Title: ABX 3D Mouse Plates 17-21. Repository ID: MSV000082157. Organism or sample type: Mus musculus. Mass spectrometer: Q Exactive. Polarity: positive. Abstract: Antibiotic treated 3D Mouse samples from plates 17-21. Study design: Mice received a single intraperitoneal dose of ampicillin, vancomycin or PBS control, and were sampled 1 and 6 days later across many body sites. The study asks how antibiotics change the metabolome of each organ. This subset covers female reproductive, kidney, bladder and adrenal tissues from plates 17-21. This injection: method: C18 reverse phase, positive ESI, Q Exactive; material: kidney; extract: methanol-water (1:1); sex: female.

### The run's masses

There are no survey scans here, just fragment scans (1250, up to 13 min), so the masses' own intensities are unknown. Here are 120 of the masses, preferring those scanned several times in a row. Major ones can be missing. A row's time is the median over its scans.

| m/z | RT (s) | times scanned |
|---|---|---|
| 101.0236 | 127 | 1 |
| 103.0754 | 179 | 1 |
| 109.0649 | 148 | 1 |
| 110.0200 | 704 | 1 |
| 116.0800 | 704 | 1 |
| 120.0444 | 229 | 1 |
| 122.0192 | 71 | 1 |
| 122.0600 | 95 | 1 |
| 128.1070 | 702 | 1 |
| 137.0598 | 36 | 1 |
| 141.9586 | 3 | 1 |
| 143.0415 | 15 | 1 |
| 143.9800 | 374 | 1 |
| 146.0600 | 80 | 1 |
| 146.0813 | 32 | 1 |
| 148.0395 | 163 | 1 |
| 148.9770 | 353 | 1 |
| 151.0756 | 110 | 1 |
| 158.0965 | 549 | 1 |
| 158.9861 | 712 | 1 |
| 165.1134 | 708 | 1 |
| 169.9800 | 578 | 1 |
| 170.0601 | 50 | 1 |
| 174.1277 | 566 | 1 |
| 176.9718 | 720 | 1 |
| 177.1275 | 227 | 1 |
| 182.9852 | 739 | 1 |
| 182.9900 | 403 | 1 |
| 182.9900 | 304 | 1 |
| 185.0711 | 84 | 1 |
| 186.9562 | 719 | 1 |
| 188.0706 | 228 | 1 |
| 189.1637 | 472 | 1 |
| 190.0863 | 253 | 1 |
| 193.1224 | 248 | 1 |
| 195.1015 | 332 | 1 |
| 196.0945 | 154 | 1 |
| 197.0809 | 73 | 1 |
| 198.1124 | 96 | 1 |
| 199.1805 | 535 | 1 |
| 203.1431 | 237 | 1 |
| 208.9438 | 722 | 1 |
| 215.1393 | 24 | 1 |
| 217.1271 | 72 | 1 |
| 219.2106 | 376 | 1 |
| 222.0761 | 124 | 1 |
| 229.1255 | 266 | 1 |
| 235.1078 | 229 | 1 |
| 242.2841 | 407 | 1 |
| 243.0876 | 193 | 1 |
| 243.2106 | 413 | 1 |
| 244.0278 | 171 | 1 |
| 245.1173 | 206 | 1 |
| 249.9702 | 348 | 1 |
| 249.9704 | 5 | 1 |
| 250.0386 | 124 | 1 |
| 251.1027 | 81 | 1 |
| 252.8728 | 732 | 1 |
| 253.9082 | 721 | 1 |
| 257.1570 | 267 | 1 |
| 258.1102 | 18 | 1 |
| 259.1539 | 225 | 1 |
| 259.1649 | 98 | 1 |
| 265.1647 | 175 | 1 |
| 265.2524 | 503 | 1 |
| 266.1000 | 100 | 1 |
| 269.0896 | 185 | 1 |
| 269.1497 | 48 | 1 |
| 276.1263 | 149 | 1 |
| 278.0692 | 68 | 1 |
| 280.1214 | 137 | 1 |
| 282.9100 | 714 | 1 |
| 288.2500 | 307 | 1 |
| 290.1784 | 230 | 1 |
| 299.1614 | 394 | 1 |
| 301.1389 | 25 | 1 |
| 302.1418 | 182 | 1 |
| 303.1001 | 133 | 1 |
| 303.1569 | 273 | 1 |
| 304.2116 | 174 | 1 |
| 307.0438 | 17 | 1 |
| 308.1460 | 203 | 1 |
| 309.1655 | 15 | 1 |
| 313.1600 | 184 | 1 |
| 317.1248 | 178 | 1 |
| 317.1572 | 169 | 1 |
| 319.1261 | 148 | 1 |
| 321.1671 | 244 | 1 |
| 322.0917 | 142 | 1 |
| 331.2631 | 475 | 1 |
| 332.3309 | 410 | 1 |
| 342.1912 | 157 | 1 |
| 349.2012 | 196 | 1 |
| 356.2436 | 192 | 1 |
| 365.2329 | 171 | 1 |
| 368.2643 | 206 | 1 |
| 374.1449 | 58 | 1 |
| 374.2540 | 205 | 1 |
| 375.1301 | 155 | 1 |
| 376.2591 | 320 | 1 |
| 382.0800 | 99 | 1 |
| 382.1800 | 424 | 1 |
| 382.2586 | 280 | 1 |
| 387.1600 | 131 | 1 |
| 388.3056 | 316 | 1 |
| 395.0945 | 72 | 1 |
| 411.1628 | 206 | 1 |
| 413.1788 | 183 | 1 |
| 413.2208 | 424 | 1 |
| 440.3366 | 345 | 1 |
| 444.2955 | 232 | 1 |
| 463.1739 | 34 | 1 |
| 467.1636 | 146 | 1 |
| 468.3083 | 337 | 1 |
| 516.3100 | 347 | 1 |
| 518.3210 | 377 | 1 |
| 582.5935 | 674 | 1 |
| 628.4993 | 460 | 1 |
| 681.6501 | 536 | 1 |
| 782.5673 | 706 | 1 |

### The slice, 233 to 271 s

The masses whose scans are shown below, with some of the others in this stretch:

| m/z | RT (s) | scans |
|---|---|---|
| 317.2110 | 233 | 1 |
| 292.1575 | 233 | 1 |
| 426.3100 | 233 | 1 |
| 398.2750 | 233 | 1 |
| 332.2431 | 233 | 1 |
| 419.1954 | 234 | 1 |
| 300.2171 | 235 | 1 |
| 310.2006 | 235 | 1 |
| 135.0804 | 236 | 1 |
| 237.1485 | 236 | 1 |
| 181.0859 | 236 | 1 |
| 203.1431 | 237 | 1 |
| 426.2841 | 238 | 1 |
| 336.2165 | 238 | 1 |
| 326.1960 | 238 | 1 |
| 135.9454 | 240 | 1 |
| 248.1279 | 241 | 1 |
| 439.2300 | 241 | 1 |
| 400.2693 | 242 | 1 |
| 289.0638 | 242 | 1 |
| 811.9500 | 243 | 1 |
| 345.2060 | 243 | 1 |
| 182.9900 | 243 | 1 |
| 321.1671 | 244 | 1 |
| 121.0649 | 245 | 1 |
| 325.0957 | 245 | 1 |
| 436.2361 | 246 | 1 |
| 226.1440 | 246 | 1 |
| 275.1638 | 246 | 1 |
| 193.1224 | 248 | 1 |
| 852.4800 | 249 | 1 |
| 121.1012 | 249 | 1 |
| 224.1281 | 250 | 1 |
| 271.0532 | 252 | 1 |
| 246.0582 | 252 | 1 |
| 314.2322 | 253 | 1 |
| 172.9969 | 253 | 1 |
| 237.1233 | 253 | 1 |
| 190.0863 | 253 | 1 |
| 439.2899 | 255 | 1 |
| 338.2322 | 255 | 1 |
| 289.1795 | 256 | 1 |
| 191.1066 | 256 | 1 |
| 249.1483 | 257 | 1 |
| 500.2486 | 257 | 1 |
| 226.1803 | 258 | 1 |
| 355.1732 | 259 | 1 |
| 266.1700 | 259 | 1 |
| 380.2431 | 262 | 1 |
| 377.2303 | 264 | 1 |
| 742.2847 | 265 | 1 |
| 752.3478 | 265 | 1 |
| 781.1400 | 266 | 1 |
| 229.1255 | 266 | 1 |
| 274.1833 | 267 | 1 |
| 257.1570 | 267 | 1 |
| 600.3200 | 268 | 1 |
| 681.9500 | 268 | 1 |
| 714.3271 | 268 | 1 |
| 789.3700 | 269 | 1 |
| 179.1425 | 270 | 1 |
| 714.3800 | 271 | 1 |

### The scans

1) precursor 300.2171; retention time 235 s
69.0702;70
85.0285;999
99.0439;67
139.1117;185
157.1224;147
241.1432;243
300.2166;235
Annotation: acylcarnitine; CAR 9:1; C16H29NO4; [M+H]+.
Fragment ions: 69.0702 C5H9+; 85.0285 C4H5O2+; 99.0439 C5H7O2+; 139.1117 C9H15O+; 157.1224 C9H17O2+; 241.1432 C13H21O4+ loss of C3H9N; 300.2166 C16H30NO4+ (precursor)

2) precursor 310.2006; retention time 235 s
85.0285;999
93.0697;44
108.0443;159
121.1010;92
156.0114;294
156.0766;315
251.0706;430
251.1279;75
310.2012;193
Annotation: [M+H]+ of CAR 10:3, C17H27NO4 (rule-based lipid annotation).
Fragment ions: 85.0285 C4H5O2+; 93.0697 C7H9+; 108.0443 C6H6NO+; 121.1010 C9H13+; 251.1279 C14H19O4+ loss of C3H9N; 310.2012 C17H28NO4+ (precursor)

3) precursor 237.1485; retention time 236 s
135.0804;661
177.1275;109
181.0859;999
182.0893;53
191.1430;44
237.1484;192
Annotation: The ion is C14H21O3+.
Fragment ions: 135.0804 C9H11O+; 177.1275 C12H17O+ loss of C2H4O2; 181.0859 C10H13O3+ loss of C4H8; 191.1430 C13H19O+ loss of CH2O2; 237.1484 C14H21O3+ (precursor)

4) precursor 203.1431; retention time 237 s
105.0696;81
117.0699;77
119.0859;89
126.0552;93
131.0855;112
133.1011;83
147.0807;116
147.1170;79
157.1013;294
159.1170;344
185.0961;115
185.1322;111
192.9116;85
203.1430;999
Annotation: The ion is C14H19O+.
Fragment ions: 105.0696 C8H9+ loss of C6H10O; 117.0699 C9H9+ loss of C5H10O; 119.0859 C9H11+ loss of C5H8O; 131.0855 C10H11+ loss of C4H8O; 133.1011 C10H13+ loss of C4H6O; 147.0807 C10H11O+ loss of C4H8; 147.1170 C11H15+ loss of C3H4O; 157.1013 C12H13+ loss of C2H6O; 159.1170 C12H15+ loss of C2H4O; 185.1322 C14H17+ loss of H2O; 203.1430 C14H19O+ (precursor)

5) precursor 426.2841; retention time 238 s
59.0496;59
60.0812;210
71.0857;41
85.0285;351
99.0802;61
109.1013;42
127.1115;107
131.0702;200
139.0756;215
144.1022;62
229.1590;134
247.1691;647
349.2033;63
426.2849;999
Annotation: [M+H]+ of CAR 16:3;O2, C23H39NO6 (rule-based lipid annotation). Only the carbons, unsaturation and extra oxygens of the chain are known.
Fragment ions: 59.0496 C3H7O+; 60.0812 C3H10N+; 71.0857 C5H11+; 85.0285 C4H5O2+; 99.0802 C6H11O+; 109.1013 C8H13+; 127.1115 C8H15O+; 131.0702 C6H11O3+; 139.0756 C8H11O2+; 144.1022 C7H14NO2+; 229.1590 C16H21O+; 247.1691 C16H23O2+; 426.2849 C23H40NO6+ (precursor)

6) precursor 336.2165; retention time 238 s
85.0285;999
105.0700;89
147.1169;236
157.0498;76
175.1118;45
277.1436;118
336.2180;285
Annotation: The ion is C19H30NO4+. Likely class: Fatty Acyls.
Fragment ions: 85.0285 C4H5O2+; 105.0700 C8H9+; 147.1169 C11H15+; 157.0498 C7H9O4+; 175.1118 C12H15O+; 277.1436 C16H21O4+ loss of C3H9N; 336.2180 C19H30NO4+ (precursor)

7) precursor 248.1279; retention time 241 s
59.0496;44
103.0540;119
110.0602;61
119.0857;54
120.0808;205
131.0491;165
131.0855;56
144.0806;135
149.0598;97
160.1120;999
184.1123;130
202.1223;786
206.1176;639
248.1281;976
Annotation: Ion C14H18NO3+, likely [M+H]+ of C14H17NO3; structure open. Likely class: Carboxylic acids and derivatives.
Structure candidates for C14H17NO3 [M+H]+, most likely first: 0.44 2-(4-oxopent-2-en-2-ylamino)-3-phenylpropanoic acid, CC(=O)C=C(C)NC(Cc1ccccc1)C(=O)O; 0.56 not listed
Fragment ions: 59.0496 C3H7O+; 103.0540 C8H7+; 110.0602 C6H8NO+; 119.0857 C9H11+; 120.0808 C8H10N+; 131.0491 C9H7O+; 131.0855 C10H11+; 144.0806 C10H10N+; 149.0598 C9H9O2+ loss of C5H9NO; 160.1120 C11H14N+ loss of C3H4O3; 184.1123 C13H14N+ loss of CH2O2 + H2O; 202.1223 C13H16NO+ loss of CH2O2; 206.1176 C12H16NO2+ loss of C2H2O; 248.1281 C14H18NO3+ (precursor)

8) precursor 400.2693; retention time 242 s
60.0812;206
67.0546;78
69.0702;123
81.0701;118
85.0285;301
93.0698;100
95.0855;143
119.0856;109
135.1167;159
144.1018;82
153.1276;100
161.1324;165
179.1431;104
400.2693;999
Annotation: [M+H]+ of CAR 14:2;O2, C21H37NO6 (rule-based lipid annotation). The places of the oxygens and of any double bond are not determined.
Fragment ions: 60.0812 C3H10N+; 67.0546 C5H7+; 69.0702 C5H9+; 81.0701 C6H9+; 85.0285 C4H5O2+; 93.0698 C7H9+; 95.0855 C7H11+; 119.0856 C9H11+; 135.1167 C10H15+; 144.1018 C7H14NO2+; 153.1276 C10H17O+; 161.1324 C12H17+; 179.1431 C12H19O+; 400.2693 C21H38NO6+ (precursor)

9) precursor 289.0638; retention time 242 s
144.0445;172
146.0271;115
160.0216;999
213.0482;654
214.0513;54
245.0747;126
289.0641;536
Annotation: Tentative composition C14H13N2O3S+.
Fragment ions: 144.0445 C9H6NO+; 146.0271 C5H8NO2S+; 160.0216 C9H6NS+; 213.0482 C12H9N2S+ loss of C2H4O3; 245.0747 C13H13N2OS+ loss of CO2; 289.0641 C14H13N2O3S+ (precursor)

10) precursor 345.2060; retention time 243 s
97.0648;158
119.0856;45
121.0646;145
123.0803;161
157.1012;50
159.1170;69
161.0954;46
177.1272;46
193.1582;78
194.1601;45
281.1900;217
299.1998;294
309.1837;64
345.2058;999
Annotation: Ion C21H29O4+, likely [M+H]+ of C21H28O4; structure open. Likely class: Steroids and steroid derivatives.
Structure candidates, most likely first: 0.26 CC12CC(O)C3C(CCC4=CC(=O)CCC43C)C1CCC2=C(O)C=O as [M+H]+; 0.16 CC1(O)OC2OC3CC24C(CCC14)C1CCC2=CC(=O)CCC2(C)C31 as [M+H]+; 0.09 CC12CCC(=O)C=C1CCC1C2CCC2(C=O)C(C(=O)CO)CCC12 as [M+H]+; 0.08 CC12CCC(=O)C=C1CCC1C2C(O)CC2(C)C(C(O)C(=O)O)CCC12 as [M+H-H2O]+; 0.07 CC12CCC(=O)C=C1CCC1C2=CCC2(C)C(C(O)C(=O)O)CCC12 as [M+H]+; 0.34 not listed
Fragment ions: 97.0648 C6H9O+; 119.0856 C9H11+; 121.0646 C8H9O+; 123.0803 C8H11O+; 157.1012 C12H13+; 159.1170 C12H15+; 161.0954 C11H13O+; 177.1272 C12H17O+; 193.1582 C13H21O+; 281.1900 C20H25O+ loss of CH2O2 + H2O; 299.1998 C20H27O2+ loss of CH2O2; 309.1837 C21H25O2+ loss of 2 H2O; 345.2058 C21H29O4+ (precursor)

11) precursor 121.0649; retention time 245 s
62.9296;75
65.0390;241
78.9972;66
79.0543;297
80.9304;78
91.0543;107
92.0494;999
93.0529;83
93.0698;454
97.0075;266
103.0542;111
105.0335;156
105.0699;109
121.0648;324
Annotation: The ion is C8H9O+.

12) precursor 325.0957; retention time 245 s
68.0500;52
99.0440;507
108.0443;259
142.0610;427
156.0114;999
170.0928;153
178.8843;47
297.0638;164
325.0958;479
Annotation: Ion C13H17N4O4S+, likely [M+H]+ of C13H16N4O4S; structure open. Likely class: Benzene and substituted derivatives.
Structure candidates for C13H16N4O4S [M+H]+, most likely first: 0.09 CCOc1nc(NS(=O)(=O)c2ccc(N)cc2)cc(OC)n1 (in silico); 0.05 CCOc1cc(NS(=O)(=O)c2ccc(N)cc2)nc(OC)n1 (in silico); 0.03 CCOc1cc(OC)nc(NS(=O)(=O)c2ccc(N)cc2)n1 (in silico); 0.83 not listed
Fragment ions: 68.0500 C4H6N+; 99.0440 C5H7O2+; 108.0443 C6H6NO+; 142.0610 C5H8N3O2+; 156.0114 C6H6NO2S+; 170.0928 C7H12N3O2+; 325.0958 C13H17N4O4S+ (precursor)

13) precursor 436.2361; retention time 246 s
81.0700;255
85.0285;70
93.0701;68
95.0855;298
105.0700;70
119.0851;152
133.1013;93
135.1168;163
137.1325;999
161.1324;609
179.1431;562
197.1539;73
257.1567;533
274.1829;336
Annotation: Candidate ion formulas, none certain: C20H38NO7S+, score 0.39. Losses from the precursor: C6H10O5 to 274.1829. Fragments with one fitting formula: 161.1324 C12H17+, 137.1325 C10H17+, 135.1168 C10H15+, 133.1013 C10H13+, 119.0851 C9H11+, 105.0700 C8H9+, 95.0855 C7H11+, 93.0701 C7H9+, 85.0285 C4H5O2+, 81.0700 C6H9+.

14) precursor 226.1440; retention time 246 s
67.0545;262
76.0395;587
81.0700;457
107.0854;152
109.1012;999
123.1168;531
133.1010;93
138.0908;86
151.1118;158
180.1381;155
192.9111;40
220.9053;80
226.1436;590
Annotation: The ion is C12H20NO3+. Likely class: Carboxylic acids and derivatives.
Fragment ions: 67.0545 C5H7+; 76.0395 C2H6NO2+; 81.0700 C6H9+; 107.0854 C8H11+; 109.1012 C8H13+; 123.1168 C9H15+; 133.1010 C10H13+ loss of C2H7NO3; 138.0908 C8H12NO+ loss of C4H8O2; 151.1118 C10H15O+ loss of C2H5NO2; 180.1381 C11H18NO+ loss of CH2O2; 226.1436 C12H20NO3+ (precursor)

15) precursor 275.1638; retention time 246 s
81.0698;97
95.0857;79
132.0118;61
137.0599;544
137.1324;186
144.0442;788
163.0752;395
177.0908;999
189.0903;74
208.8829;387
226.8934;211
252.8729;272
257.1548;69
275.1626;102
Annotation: Tentative composition C17H23O3+.
Fragment ions: 81.0698 C6H9+; 95.0857 C7H11+; 137.0599 C8H9O2+; 137.1324 C10H17+; 163.0752 C10H11O2+; 177.0908 C11H13O2+ loss of C6H10O; 189.0903 C12H13O2+ loss of C5H10O; 257.1548 C17H21O2+ loss of H2O; 275.1626 C17H23O3+ (precursor)

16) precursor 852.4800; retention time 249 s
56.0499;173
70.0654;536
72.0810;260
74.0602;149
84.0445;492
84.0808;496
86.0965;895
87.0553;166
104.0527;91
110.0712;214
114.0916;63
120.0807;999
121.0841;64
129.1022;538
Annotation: Fragments with one fitting formula: 129.1022 C6H13N2O+, 120.0807 C8H10N+, 114.0916 C6H12NO+, 110.0712 C5H8N3+, 87.0553 C3H7N2O+, 86.0965 C5H12N+, 84.0808 C5H10N+, 84.0445 C4H6NO+, 74.0602 C3H8NO+, 72.0810 C4H10N+, 70.0654 C4H8N+, 56.0499 C3H6N+. Possible markers: 120.0807 (phenylalanine immonium), 110.0712 (histidine immonium), 86.0965 (leucine or isoleucine immonium).

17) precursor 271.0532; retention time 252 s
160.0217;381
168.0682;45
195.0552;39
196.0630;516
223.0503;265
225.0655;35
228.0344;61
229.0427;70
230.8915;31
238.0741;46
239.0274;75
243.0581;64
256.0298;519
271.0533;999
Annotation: Tentative composition C14H11N2O2S+.
Fragment ions: 160.0217 C9H6NS+; 195.0552 C12H7N2O+ loss of C2H4OS; 196.0630 C12H8N2O+•; 223.0503 C13H7N2O2+ loss of CH4S; 225.0655 C13H9N2O2+ loss of CH2S; 228.0344 C12H8N2OS+•; 229.0427 C12H9N2OS+ loss of C2H2O; 239.0274 C13H7N2OS+ loss of CH4O; 243.0581 C13H11N2OS+ loss of CO; 256.0298 C13H8N2O2S+•; 271.0533 C14H11N2O2S+ (precursor)

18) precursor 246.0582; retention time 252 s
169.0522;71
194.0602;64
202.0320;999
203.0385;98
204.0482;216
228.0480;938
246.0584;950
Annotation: Ion C13H12NO2S+, likely [M+H]+ of C13H11NO2S; structure open.
Fragment ions: 194.0602 C13H8NO+; 202.0320 C11H8NOS+ loss of C2H4O; 204.0482 C11H10NOS+ loss of C2H2O; 228.0480 C13H10NOS+ loss of H2O; 246.0584 C13H12NO2S+ (precursor)

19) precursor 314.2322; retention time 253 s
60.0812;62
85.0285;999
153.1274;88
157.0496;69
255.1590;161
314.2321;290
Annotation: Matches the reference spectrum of CAR 10:1: C17H32NO4, ion [M]+. The chain is known only by its carbons and double bonds. (acylcarnitine).
Fragment ions: 60.0812 C3H10N+; 85.0285 C4H5O2+; 153.1274 C10H17O+; 255.1590 C14H23O4+ loss of C3H9N; 314.2321 C17H32NO4+ (precursor)

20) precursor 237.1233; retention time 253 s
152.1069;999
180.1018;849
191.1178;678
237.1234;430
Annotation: Ion C12H17N2O3+, likely [M+H]+ of C12H16N2O3; structure open. Likely class: Carboxylic acids and derivatives.
Structure candidates for C12H16N2O3 [M+H]+, most likely first: 0.22 CCCCc1ccc(C(=O)NCC(=O)O)nc1 (in silico); 0.78 not listed
Fragment ions: 152.1069 C9H14NO+ loss of C3H3NO2; 180.1018 C10H14NO2+ loss of C2H3NO; 191.1178 C11H15N2O+ loss of CH2O2; 237.1234 C12H17N2O3+ (precursor)

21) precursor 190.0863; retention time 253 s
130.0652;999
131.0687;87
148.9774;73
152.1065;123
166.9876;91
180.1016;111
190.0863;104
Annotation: Ion C11H12NO2+, likely [M+H]+ of C11H11NO2; structure open.
Fragment ions: 130.0652 C9H8N+ loss of C2H4O2; 190.0863 C11H12NO2+ (precursor)

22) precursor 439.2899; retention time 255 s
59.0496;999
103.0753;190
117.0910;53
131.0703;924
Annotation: Ion C21H43O9+, likely [M+H]+ of C21H42O9; structure open. Likely class: Organooxygen compounds.
Structure candidates for C21H42O9 [M+H]+, most likely first: 0.17 CC(O)COC(C)COC(C)COC(C)COC(C)COC(C)COC(C)C(=O)O (in silico); 0.08 CC(O)COC(C)COC(C)COC(C)COC(C)COC(C)COCCC(=O)O; 0.75 not listed
Fragment ions: 59.0496 C3H7O+; 103.0753 C5H11O2+; 117.0910 C6H13O2+; 131.0703 C6H11O3+

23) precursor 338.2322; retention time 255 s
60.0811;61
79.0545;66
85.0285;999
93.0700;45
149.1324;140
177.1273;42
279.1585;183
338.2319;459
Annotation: Level 3: CAR 12:3 | C19H31NO4 | [M+H]+. The chain is known only by its carbons and double bonds.
Fragment ions: 60.0811 C3H10N+; 79.0545 C6H7+; 85.0285 C4H5O2+; 93.0700 C7H9+; 149.1324 C11H17+; 177.1273 C12H17O+; 279.1585 C16H23O4+ loss of C3H9N; 338.2319 C19H32NO4+ (precursor)

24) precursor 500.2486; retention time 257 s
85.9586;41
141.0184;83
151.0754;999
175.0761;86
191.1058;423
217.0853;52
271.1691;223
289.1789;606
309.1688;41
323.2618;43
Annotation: Ion C24H38NO10+, likely [M+NH4]+ of C24H34O10; structure open.
Fragment ions: 141.0184 C6H5O4+; 151.0754 C9H11O2+; 175.0761 C11H11O2+; 191.1058 C12H15O2+; 217.0853 C13H13O3+; 271.1691 C18H23O2+; 289.1789 C18H25O3+; 309.1688 C17H25O5+

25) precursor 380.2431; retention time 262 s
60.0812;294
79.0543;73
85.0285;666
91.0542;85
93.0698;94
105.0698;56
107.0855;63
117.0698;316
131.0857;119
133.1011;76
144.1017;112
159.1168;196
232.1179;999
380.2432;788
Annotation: acylcarnitine; CAR 14:4;O; C21H33NO5; [M+H]+. Only the carbons, unsaturation and extra oxygens of the chain are known.
Fragment ions: 60.0812 C3H10N+; 79.0543 C6H7+; 85.0285 C4H5O2+; 91.0542 C7H7+; 93.0698 C7H9+; 105.0698 C8H9+; 107.0855 C8H11+; 117.0698 C9H9+; 131.0857 C10H11+; 133.1011 C10H13+; 144.1017 C7H14NO2+; 159.1168 C12H15+; 232.1179 C10H18NO5+; 380.2432 C21H34NO5+ (precursor)

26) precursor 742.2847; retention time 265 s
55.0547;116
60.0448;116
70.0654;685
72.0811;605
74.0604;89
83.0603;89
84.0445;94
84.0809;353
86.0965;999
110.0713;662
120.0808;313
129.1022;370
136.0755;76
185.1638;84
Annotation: Fragments with one fitting formula: 129.1022 C6H13N2O+, 120.0808 C8H10N+, 110.0713 C5H8N3+, 86.0965 C5H12N+, 84.0809 C5H10N+, 84.0445 C4H6NO+, 83.0603 C4H7N2+, 74.0604 C3H8NO+, 72.0811 C4H10N+, 70.0654 C4H8N+, 60.0448 C2H6NO+, 55.0547 C4H7+. Possible markers: 120.0808 (phenylalanine immonium), 110.0713 (histidine immonium), 86.0965 (leucine or isoleucine immonium).

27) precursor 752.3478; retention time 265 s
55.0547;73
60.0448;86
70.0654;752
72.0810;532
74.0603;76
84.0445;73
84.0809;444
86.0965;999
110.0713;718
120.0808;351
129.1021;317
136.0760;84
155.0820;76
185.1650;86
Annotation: Fragments with one fitting formula: 155.0820 C7H11N2O2+, 136.0760 C8H10NO+, 129.1021 C6H13N2O+, 120.0808 C8H10N+, 110.0713 C5H8N3+, 86.0965 C5H12N+, 84.0809 C5H10N+, 84.0445 C4H6NO+, 74.0603 C3H8NO+, 72.0810 C4H10N+, 70.0654 C4H8N+, 60.0448 C2H6NO+, 55.0547 C4H7+. Possible markers: 120.0808 (phenylalanine immonium), 110.0713 (histidine immonium), 86.0965 (leucine or isoleucine immonium).

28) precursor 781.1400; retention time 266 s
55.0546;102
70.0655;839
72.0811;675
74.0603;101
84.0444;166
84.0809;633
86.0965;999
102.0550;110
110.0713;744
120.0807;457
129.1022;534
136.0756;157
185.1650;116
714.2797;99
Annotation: Fragments with one fitting formula: 136.0756 C8H10NO+, 129.1022 C6H13N2O+, 120.0807 C8H10N+, 110.0713 C5H8N3+, 102.0550 C4H8NO2+, 86.0965 C5H12N+, 84.0809 C5H10N+, 84.0444 C4H6NO+, 74.0603 C3H8NO+, 72.0811 C4H10N+, 70.0655 C4H8N+, 55.0546 C4H7+. Possible markers: 136.0756 (tyrosine immonium), 120.0807 (phenylalanine immonium), 110.0713 (histidine immonium).

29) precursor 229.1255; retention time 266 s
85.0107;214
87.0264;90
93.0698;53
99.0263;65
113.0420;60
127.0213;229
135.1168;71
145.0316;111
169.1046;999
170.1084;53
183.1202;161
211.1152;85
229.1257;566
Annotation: The ion is C12H21O2S+.
Fragment ions: 85.0107 C4H5S+; 87.0264 C4H7S+; 93.0698 C7H9+; 99.0263 C5H7S+; 113.0420 C6H9S+; 127.0213 C6H7OS+; 135.1168 C10H15+ loss of C2H6O2S; 145.0316 C6H9O2S+ loss of C6H12; 169.1046 C10H17S+ loss of C2H4O2; 183.1202 C11H19S+ loss of CH2O2; 211.1152 C12H19OS+ loss of H2O; 229.1257 C12H21O2S+ (precursor)

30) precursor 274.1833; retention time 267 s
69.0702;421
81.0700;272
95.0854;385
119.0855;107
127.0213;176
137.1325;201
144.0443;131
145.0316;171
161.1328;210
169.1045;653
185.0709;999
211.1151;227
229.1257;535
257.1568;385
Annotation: The ion is C14H28NO2S+.
Fragment ions: 69.0702 C5H9+; 81.0700 C6H9+; 95.0854 C7H11+; 119.0855 C9H11+; 127.0213 C6H7OS+; 137.1325 C10H17+; 145.0316 C6H9O2S+; 161.1328 C12H17+; 169.1045 C10H17S+; 211.1151 C12H19OS+; 229.1257 C12H21O2S+ loss of C2H7N; 257.1568 C14H25O2S+ loss of NH3

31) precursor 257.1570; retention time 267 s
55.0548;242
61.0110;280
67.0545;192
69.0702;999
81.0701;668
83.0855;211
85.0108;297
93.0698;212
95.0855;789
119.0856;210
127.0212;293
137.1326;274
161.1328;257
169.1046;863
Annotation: Tentative composition C14H25O2S+.
Fragment ions: 55.0548 C4H7+; 61.0110 C2H5S+; 67.0545 C5H7+; 69.0702 C5H9+; 81.0701 C6H9+; 83.0855 C6H11+; 85.0108 C4H5S+; 93.0698 C7H9+; 95.0855 C7H11+; 119.0856 C9H11+; 127.0212 C6H7OS+; 137.1326 C10H17+; 161.1328 C12H17+; 169.1046 C10H17S+ loss of C4H8O2

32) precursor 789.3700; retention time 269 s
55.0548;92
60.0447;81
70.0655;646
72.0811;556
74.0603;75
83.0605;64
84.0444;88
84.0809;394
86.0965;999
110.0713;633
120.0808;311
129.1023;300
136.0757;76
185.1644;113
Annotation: Fragments with one fitting formula: 136.0757 C8H10NO+, 129.1023 C6H13N2O+, 120.0808 C8H10N+, 110.0713 C5H8N3+, 86.0965 C5H12N+, 84.0809 C5H10N+, 84.0444 C4H6NO+, 83.0605 C4H7N2+, 74.0603 C3H8NO+, 72.0811 C4H10N+, 70.0655 C4H8N+, 60.0447 C2H6NO+, 55.0548 C4H7+. Possible markers: 120.0808 (phenylalanine immonium), 110.0713 (histidine immonium), 86.0965 (leucine or isoleucine immonium).

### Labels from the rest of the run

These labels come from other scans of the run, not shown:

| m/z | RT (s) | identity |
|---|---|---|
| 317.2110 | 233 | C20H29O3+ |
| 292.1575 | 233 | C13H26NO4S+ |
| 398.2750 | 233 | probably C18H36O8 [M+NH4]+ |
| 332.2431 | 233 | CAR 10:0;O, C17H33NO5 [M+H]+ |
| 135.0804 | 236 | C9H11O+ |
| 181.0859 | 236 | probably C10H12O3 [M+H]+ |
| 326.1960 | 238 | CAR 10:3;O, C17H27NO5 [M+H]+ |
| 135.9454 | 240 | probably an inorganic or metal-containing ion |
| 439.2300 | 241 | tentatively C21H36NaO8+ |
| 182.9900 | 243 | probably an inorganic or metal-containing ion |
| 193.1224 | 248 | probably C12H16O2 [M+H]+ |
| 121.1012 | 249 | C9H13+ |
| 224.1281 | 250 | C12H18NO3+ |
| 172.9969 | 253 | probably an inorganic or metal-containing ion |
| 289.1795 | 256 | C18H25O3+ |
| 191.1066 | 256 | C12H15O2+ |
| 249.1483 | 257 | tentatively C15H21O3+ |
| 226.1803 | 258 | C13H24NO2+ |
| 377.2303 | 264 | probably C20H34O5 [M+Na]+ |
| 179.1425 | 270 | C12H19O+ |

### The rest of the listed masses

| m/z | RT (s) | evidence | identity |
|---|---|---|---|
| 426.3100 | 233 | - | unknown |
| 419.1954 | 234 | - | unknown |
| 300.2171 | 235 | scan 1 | CAR 9:1, C16H29NO4 [M+H]+ |
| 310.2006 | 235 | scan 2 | CAR 10:3, C17H27NO4 [M+H]+ |
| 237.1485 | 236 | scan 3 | C14H21O3+ |
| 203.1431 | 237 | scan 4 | C14H19O+ |
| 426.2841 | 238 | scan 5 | CAR 16:3;O2, C23H39NO6 [M+H]+ |
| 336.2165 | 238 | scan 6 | C19H30NO4+ |
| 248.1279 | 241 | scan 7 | probably C14H17NO3 [M+H]+ |
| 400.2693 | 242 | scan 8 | CAR 14:2;O2, C21H37NO6 [M+H]+ |
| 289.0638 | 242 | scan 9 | tentatively C14H13N2O3S+ |
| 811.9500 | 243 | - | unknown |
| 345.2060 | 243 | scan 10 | probably C21H28O4 [M+H]+ |
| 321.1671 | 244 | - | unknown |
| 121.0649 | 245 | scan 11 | probably C8H9O+ |
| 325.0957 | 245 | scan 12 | probably C13H16N4O4S [M+H]+ |
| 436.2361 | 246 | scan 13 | unknown |
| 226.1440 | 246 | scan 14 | C12H20NO3+ |
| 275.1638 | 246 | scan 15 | tentatively C17H23O3+ |
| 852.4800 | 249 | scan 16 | unknown |
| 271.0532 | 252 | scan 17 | tentatively C14H11N2O2S+ |
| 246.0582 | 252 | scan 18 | probably C13H11NO2S [M+H]+ |
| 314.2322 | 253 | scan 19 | putatively CAR 10:1, C17H32NO4 [M]+ |
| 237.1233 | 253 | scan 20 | probably C12H16N2O3 [M+H]+ |
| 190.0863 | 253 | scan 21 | probably C11H11NO2 [M+H]+ |
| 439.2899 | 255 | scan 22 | probably C21H42O9 [M+H]+ |
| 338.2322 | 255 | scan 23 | CAR 12:3, C19H31NO4 [M+H]+ |
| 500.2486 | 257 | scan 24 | probably C24H34O10 [M+NH4]+ |
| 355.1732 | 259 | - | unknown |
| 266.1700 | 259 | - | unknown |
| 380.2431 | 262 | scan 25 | CAR 14:4;O, C21H33NO5 [M+H]+ |
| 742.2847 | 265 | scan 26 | unknown |
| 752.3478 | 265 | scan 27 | unknown |
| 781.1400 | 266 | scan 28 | unknown |
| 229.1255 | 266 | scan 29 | C12H21O2S+ |
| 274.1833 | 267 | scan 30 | C14H28NO2S+ |
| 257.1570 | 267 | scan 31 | tentatively C14H25O2S+ |
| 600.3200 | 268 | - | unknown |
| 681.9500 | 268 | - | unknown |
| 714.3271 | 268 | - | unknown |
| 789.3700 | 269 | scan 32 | unknown |
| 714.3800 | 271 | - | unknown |